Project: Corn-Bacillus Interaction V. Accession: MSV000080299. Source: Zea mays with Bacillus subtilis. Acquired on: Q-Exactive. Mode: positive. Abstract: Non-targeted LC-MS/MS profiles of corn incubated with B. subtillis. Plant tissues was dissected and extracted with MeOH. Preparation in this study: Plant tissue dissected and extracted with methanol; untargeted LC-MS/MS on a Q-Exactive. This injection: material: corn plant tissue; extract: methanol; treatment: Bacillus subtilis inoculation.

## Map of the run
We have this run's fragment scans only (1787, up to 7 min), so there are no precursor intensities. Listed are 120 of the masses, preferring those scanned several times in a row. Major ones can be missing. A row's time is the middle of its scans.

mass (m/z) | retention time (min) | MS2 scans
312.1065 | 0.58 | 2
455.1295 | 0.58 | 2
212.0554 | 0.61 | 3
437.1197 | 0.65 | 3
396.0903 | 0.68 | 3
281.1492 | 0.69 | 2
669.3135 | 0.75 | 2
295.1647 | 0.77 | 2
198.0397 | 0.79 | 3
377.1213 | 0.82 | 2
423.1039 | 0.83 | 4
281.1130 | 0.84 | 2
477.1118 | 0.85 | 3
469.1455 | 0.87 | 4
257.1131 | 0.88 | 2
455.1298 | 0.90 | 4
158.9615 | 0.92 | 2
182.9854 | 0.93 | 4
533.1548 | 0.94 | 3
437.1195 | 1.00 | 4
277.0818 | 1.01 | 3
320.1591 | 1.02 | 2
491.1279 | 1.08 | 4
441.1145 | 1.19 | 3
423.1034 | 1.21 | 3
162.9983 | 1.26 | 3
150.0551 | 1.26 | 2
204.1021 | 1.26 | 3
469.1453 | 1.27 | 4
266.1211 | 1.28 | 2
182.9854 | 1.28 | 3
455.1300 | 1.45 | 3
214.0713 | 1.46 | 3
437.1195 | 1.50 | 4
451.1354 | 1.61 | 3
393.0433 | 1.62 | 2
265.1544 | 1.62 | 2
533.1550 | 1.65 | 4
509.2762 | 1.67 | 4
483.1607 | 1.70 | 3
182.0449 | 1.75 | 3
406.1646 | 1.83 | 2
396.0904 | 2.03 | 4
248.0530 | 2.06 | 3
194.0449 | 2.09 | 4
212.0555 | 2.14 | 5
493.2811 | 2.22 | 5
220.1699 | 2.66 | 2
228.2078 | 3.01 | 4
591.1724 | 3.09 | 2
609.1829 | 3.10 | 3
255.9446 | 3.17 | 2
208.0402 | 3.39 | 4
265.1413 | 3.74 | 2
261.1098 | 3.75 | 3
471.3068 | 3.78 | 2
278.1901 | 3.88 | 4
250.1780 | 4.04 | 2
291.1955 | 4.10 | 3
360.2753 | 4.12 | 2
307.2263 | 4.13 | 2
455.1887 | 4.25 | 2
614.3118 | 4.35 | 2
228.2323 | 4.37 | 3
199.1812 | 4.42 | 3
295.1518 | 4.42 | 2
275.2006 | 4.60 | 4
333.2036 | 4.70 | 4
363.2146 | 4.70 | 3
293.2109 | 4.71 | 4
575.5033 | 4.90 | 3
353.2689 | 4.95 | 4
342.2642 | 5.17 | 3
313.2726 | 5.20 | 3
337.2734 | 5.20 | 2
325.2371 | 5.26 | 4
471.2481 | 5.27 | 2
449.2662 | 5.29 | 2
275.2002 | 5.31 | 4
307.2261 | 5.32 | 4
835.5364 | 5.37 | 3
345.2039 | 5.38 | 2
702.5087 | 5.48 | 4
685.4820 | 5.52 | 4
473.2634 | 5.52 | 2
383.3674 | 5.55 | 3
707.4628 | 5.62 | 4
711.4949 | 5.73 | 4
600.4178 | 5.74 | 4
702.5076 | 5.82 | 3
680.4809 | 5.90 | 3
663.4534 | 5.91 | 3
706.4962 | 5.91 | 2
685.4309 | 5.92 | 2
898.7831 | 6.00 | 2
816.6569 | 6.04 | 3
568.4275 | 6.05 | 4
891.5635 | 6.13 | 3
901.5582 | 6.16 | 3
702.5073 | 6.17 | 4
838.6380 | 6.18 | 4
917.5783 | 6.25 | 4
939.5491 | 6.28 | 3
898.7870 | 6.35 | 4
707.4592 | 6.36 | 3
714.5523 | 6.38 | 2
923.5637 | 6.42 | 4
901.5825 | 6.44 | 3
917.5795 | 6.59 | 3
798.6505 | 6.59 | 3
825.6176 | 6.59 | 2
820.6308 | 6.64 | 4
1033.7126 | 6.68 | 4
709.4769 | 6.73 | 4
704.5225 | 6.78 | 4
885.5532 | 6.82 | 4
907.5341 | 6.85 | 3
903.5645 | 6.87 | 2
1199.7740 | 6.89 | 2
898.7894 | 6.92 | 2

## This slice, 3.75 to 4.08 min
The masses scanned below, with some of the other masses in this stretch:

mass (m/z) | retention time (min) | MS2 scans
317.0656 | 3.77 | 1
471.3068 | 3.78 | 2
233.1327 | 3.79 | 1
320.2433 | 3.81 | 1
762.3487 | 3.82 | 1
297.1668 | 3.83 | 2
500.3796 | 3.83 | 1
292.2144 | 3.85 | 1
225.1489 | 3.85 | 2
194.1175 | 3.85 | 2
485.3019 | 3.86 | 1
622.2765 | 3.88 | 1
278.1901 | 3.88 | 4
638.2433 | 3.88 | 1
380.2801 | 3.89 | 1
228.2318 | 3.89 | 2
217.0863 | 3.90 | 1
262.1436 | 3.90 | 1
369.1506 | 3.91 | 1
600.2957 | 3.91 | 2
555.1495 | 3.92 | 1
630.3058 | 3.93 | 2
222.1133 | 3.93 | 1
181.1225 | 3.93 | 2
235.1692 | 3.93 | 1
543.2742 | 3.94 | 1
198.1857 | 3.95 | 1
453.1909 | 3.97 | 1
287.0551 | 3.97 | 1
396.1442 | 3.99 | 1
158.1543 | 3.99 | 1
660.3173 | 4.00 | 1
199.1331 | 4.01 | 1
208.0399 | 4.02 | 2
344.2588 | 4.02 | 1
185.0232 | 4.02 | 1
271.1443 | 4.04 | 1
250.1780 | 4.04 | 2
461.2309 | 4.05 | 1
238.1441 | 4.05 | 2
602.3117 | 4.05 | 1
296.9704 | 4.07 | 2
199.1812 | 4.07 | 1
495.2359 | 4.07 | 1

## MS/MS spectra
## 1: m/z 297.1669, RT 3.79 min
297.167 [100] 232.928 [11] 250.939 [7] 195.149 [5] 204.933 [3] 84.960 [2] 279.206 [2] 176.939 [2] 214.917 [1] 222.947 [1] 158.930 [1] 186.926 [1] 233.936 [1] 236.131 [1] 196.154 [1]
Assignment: Reads as inorganic or metal-containing ion. Confidence 0.80.

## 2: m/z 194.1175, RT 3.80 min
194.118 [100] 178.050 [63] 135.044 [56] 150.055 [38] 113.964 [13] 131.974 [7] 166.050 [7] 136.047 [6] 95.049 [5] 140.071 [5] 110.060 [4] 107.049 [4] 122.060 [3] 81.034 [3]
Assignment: Ion C11H16NO2+, likely [M+H]+ of C11H15NO2; structure open. Confidence 0.73.
Assigned peaks:
- 194.118 C11H16NO2+ (precursor)
- 150.055 C8H8NO2+ loss of C3H8
- 140.071 C7H10NO2+ loss of C4H6
- 135.044 C8H7O2+ loss of C3H9N
- 122.060 C7H8NO+ loss of C4H8O
- 110.060 C6H8NO+ loss of C5H8O
- 107.049 C7H7O+ loss of C4H9NO
- 95.049 C6H7O+ loss of C5H9NO
- 81.034 C5H5O+

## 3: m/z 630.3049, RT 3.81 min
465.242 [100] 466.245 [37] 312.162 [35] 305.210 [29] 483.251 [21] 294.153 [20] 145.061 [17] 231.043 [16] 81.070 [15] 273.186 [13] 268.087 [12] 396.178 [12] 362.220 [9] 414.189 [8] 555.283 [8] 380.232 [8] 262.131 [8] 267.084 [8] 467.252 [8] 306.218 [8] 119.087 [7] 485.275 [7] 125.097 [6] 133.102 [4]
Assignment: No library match. Formula: undetermined. By mass alone: 145.061 C5H9N2O3+, 125.097 C8H13O+, 81.070 C6H9+.

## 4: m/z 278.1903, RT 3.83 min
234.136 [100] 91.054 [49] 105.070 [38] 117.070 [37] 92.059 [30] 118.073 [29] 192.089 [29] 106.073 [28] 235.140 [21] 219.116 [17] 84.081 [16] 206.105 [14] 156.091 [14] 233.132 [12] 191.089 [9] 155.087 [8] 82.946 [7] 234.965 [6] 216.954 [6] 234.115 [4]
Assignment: Ion formula C20H24N+; adduct and structure open. Much of the strong signal is not assigned to this ion.

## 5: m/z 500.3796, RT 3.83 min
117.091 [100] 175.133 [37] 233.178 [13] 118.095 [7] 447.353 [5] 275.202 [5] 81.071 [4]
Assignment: [M+NH4]+ of C24H50O9, probably PPG (8), CC(O)COC(C)COC(C)COC(C)COC(C)COC(C)COC(C)COC(C)CO. Confidence 0.73. Class: Organooxygen compounds.
Assigned peaks:
- 233.178 C15H23NO+•
- 175.133 C9H19O3+
- 117.091 C6H13O2+
- 81.071 C6H9+
Candidates for C24H50O9 [M+NH4]+, with the chance of each:
- 73% PPG (8), CC(O)COC(C)COC(C)COC(C)COC(C)COC(C)COC(C)COC(C)CO
- 5% OCCCOCCCOCCCOCCCOCCCOCCCOCCCOCCCO
- 4% CC(O)COC(C)COC(C)COC(C)COCC(C)OCC(C)OCC(C)OCC(C)O
- 18% something else

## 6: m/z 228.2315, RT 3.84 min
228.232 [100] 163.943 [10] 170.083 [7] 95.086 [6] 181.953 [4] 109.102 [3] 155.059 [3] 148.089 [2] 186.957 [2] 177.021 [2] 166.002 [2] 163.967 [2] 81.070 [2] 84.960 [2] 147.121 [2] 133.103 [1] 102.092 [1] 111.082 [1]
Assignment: Best ion formula, uncertain: C14H30NO+. This scan alone may not settle the call.

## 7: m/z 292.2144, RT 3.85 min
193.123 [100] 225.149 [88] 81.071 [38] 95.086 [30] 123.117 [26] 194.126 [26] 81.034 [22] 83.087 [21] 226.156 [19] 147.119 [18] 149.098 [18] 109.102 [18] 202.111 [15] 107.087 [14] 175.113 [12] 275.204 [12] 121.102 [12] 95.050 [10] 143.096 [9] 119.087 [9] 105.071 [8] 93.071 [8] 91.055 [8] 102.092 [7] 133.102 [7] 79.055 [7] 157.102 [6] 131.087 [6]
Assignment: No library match. Formula: undetermined. By mass alone: 91.055 C7H7+, 81.034 C5H5O+, 79.055 C6H7+.

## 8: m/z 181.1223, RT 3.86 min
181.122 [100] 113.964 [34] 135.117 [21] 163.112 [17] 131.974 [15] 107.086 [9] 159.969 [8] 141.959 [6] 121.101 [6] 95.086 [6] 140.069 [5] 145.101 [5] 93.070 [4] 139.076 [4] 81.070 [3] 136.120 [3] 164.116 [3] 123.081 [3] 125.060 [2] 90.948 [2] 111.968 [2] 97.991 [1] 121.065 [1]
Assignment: Ion C11H17O2+, likely [M+H]+ of C11H16O2; structure open. Confidence 0.89.
Assigned peaks:
- 181.122 C11H17O2+ (precursor)
- 163.112 C11H15O+ loss of H2O
- 145.101 C11H13+ loss of 2 H2O
- 139.076 C8H11O2+ loss of C3H6
- 135.117 C10H15+ loss of CH2O2
- 125.060 C7H9O2+ loss of C4H8
- 123.081 C8H11O+ loss of C3H6O
- 121.101 C9H13+ loss of C2H4O2
- 121.065 C8H9O+ loss of C3H8O
- 107.086 C8H11+ loss of C3H6O2
- 95.086 C7H11+ loss of C4H6O2
- 93.070 C7H9+ loss of C4H8O2
- 81.070 C6H9+

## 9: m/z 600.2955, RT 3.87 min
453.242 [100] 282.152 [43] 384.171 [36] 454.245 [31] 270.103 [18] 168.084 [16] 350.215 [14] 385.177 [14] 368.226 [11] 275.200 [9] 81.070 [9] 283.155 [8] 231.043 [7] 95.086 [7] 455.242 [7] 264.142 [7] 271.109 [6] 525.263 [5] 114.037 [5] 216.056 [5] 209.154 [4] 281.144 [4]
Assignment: Best ion formula, uncertain: C28H46N3O9S+. This ion alone may not settle the call. Confidence 0.67.
Assigned peaks:
- 525.263 C26H41N2O7S+ loss of C2H5NO2
- 453.242 C23H37N2O5S+
- 384.171 C18H28N2O5S+•
- 368.226 C20H34NO3S+
- 350.215 C20H32NO2S+
- 282.152 C15H24NO2S+
- 275.200 C18H27O2+
- 270.103 C18H12N3+
- 264.142 C15H22NOS+
- 209.154 C13H21O2+
- 168.084 C9H14NS+
- 114.037 C5H8NS+
- 95.086 C7H11+
- 81.070 C6H9+

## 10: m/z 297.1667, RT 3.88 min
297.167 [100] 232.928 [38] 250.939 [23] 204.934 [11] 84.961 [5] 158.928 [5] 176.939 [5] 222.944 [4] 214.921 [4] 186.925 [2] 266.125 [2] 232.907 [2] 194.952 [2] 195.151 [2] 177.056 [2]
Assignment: Reads as inorganic or metal-containing ion. Confidence 0.80.

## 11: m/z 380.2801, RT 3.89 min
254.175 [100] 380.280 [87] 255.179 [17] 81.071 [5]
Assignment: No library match. Candidate ion formulas, none certain: C22H38NO4+, score 0.70. Top candidate: [M+H]+ of C22H37NO4. Assuming C22H38NO4+: peaks explained: 254.175 C14H24NO3+, 81.071 C6H9+.

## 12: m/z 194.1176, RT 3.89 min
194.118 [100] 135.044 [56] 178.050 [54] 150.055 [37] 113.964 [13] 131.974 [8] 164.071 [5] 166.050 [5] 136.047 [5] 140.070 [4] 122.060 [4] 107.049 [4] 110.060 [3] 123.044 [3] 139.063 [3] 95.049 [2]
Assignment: Ion C11H16NO2+, likely [M+H]+ of C11H15NO2; structure open. Confidence 0.73.
Assigned peaks:
- 194.118 C11H16NO2+ (precursor)
- 164.071 C9H10NO2+ loss of C2H6
- 150.055 C8H8NO2+ loss of C3H8
- 140.070 C7H10NO2+ loss of C4H6
- 135.044 C8H7O2+ loss of C3H9N
- 123.044 C7H7O2+ loss of C4H9N
- 122.060 C7H8NO+ loss of C4H8O
- 110.060 C6H8NO+ loss of C5H8O
- 107.049 C7H7O+ loss of C4H9NO
- 95.049 C6H7O+ loss of C5H9NO

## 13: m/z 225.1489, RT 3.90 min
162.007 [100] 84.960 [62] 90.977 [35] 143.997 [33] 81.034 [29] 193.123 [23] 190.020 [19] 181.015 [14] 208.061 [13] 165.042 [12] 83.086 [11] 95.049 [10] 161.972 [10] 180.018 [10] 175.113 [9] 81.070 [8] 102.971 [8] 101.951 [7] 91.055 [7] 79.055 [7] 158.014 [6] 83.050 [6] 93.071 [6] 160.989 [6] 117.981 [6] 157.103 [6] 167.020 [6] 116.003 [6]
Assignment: Ion C13H21O3+, likely [M+H]+ of C13H20O3; structure open. Much of the strong signal is not assigned to this ion.

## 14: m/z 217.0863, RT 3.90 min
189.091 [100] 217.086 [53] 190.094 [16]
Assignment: Best ion formula, uncertain: C13H13O3+. Confidence 0.63.
Assigned peaks:
- 217.086 C13H13O3+ (precursor)
- 189.091 C12H13O2+ loss of CO

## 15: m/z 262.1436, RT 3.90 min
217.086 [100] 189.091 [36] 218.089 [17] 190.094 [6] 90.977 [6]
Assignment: Best ion formula, uncertain: C15H20NO3+. Confidence 0.80.
Assigned peaks:
- 217.086 C13H13O3+ loss of C2H7N
- 189.091 C12H13O2+ loss of C3H7NO

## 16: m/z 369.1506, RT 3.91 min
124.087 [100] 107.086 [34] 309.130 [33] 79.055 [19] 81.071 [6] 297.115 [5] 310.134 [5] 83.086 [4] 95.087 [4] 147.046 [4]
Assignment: Ion C16H26NaO8+, likely [M+Na]+ of C16H26O8; structure open. This scan alone may not settle the call. Confidence 0.84.
Assigned peaks:
- 309.130 C14H22NaO6+ loss of C2H4O2
- 107.086 C8H11+
- 83.086 C6H11+
- 81.071 C6H9+
- 79.055 C6H7+
Candidates for C16H26O8 [M+Na]+, with the chance of each:
- 29% 3,6,8-triacetyloxyoctyl acetate, CC(=O)OCCC(CCC(CCOC(C)=O)OC(C)=O)OC(C)=O
- 6% [6-acetyloxy-2,5-bis(acetyloxymethyl)hexyl] acetate, CC(=O)OCC(CCC(COC(C)=O)COC(C)=O)COC(C)=O
- 5% (3,5,6-triacetyloxy-2-methylheptyl) acetate, CC(=O)OCC(C)C(CC(OC(C)=O)C(C)OC(C)=O)OC(C)=O
- 60% something else

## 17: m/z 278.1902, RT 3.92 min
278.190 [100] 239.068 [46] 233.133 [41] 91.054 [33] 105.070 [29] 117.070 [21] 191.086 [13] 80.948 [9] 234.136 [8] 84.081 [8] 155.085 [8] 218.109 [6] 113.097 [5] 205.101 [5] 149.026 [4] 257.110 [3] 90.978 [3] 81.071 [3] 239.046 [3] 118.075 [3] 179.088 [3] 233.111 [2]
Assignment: Ion formula C20H24N+; adduct and structure open. Confidence 1.00. Class: Dibenzocycloheptenes.
Assigned peaks:
- 278.190 C20H24N+ (precursor)
- 233.133 C18H17+ loss of C2H7N
- 218.109 C17H14+•
- 205.101 C16H13+ loss of C4H11N
- 191.086 C15H11+ loss of C5H13N
- 155.085 C12H11+
- 117.070 C9H9+
- 105.070 C8H9+
- 91.054 C7H7+
- 84.081 C5H10N+
- 81.071 C6H9+

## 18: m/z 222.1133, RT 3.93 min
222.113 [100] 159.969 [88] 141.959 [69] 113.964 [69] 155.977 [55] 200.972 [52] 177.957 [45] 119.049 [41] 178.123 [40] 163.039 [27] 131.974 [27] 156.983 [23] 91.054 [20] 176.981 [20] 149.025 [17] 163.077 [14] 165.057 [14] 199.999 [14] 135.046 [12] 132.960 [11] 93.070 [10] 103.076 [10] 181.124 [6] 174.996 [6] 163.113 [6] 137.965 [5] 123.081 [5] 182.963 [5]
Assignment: Best ion formula, uncertain: C12H16NO3+. This scan alone may not settle the call. Much of the strong signal is not assigned to this ion.

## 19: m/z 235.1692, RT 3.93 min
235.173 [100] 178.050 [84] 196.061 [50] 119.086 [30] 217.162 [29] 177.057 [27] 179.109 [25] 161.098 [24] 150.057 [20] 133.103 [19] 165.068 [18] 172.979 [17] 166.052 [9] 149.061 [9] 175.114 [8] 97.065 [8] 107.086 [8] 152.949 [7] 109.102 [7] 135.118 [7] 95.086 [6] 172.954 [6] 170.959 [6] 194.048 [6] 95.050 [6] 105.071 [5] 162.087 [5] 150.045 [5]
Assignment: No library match. Formula: undetermined. By mass alone: 119.086 C9H11+, 109.102 C8H13+, 107.086 C8H11+, 105.071 C8H9+, 97.065 C6H9O+, 95.086 C7H11+, 95.050 C6H7O+.

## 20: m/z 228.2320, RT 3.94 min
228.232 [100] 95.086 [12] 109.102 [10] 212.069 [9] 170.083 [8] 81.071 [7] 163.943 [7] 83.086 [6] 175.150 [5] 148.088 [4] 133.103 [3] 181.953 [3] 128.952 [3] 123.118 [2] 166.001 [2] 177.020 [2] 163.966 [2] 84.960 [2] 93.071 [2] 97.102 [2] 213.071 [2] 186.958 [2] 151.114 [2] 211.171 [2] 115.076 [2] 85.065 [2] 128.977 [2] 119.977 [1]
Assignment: Best ion formula, uncertain: C14H30NO+.

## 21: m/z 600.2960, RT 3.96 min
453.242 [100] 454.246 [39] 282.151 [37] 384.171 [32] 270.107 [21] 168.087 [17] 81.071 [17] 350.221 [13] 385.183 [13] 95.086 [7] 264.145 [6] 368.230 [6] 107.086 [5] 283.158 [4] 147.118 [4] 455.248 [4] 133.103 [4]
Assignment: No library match. Formula: undetermined. By mass alone: 95.086 C7H11+, 81.071 C6H9+.

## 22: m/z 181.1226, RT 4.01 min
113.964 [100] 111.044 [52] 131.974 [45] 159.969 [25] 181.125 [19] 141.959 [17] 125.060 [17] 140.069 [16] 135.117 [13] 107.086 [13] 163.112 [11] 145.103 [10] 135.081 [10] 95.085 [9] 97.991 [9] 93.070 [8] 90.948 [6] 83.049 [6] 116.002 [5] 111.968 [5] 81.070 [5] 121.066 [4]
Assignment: Ion C11H17O2+, likely [M+H]+ of C11H16O2; structure open. Much of the strong signal is not assigned to this ion.

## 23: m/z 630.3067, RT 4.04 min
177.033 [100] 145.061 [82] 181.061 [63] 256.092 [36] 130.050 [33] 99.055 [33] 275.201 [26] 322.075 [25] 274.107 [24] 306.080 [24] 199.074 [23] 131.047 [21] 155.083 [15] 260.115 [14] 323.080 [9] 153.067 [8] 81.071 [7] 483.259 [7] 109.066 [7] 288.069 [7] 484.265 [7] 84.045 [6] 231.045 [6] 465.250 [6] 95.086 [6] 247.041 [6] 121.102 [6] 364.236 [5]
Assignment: Best ion formula, uncertain: C29H48N3O10S+. Confidence 0.63.
Assigned peaks:
- 483.259 C25H39O9+
- 275.201 C18H27O2+
- 260.115 C14H16N2O3+•
- 256.092 C10H14N3O5+
- 199.074 C5H15N2O4S+
- 181.061 C8H9N2O3+
- 145.061 C5H9N2O3+
- 130.050 C5H8NO3+
- 121.102 C9H13+
- 109.066 C7H9O+
- 99.055 C4H7N2O+
- 95.086 C7H11+
- 84.045 C4H6NO+
- 81.071 C6H9+

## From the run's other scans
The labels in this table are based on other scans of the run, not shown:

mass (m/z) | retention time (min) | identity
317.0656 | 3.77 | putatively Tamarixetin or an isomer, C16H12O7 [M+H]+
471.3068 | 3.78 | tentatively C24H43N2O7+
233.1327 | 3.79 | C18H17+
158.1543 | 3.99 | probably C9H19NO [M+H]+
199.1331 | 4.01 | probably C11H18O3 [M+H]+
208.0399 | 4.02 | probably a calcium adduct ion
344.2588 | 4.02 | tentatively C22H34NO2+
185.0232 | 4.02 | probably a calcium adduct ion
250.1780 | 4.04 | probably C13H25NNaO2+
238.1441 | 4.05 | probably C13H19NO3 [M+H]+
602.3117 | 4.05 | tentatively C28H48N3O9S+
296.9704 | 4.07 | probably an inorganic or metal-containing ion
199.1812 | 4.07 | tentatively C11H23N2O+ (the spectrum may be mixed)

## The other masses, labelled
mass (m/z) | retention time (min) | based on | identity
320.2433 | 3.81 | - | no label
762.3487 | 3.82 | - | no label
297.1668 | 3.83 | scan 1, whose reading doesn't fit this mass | no label
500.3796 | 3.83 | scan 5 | likely PPG (8), C24H50O9 [M+NH4]+, usually a lab contaminant
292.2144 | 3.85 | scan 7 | no label
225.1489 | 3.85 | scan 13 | probably C13H20O3 [M+H]+ (the spectrum may be mixed)
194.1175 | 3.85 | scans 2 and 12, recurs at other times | probably C11H15NO2 [M+H]+ (perhaps background, or a peak's tail)
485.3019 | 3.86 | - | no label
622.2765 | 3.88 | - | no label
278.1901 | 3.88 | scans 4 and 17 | probably C20H24N+ (the spectrum may be mixed)
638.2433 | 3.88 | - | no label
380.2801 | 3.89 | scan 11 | no label
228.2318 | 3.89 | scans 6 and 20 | tentatively C14H30NO+
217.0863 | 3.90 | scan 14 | tentatively C13H13O3+
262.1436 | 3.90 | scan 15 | tentatively C15H20NO3+
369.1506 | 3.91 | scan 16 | probably C16H26O8 [M+Na]+
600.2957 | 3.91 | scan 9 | tentatively C28H46N3O9S+
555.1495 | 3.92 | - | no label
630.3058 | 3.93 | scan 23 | tentatively C29H48N3O10S+
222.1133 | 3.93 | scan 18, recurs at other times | tentatively C12H16NO3+ (the spectrum may be mixed) (perhaps background, or a peak's tail)
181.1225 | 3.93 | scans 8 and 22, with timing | probably [M+H-H2O]+ of the molecule that gives 199.1331 (C11H18O3)
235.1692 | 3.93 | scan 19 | no label
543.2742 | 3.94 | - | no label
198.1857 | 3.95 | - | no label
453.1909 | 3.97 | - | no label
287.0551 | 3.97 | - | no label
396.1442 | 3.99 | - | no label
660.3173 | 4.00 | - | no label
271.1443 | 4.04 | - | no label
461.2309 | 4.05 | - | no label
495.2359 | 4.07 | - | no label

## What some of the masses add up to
- At 4.01 min, 2 masses probably come from one molecule, C11H18O3: 199.1331 [M+H]+ and 181.1225 [M+H-H2O]+.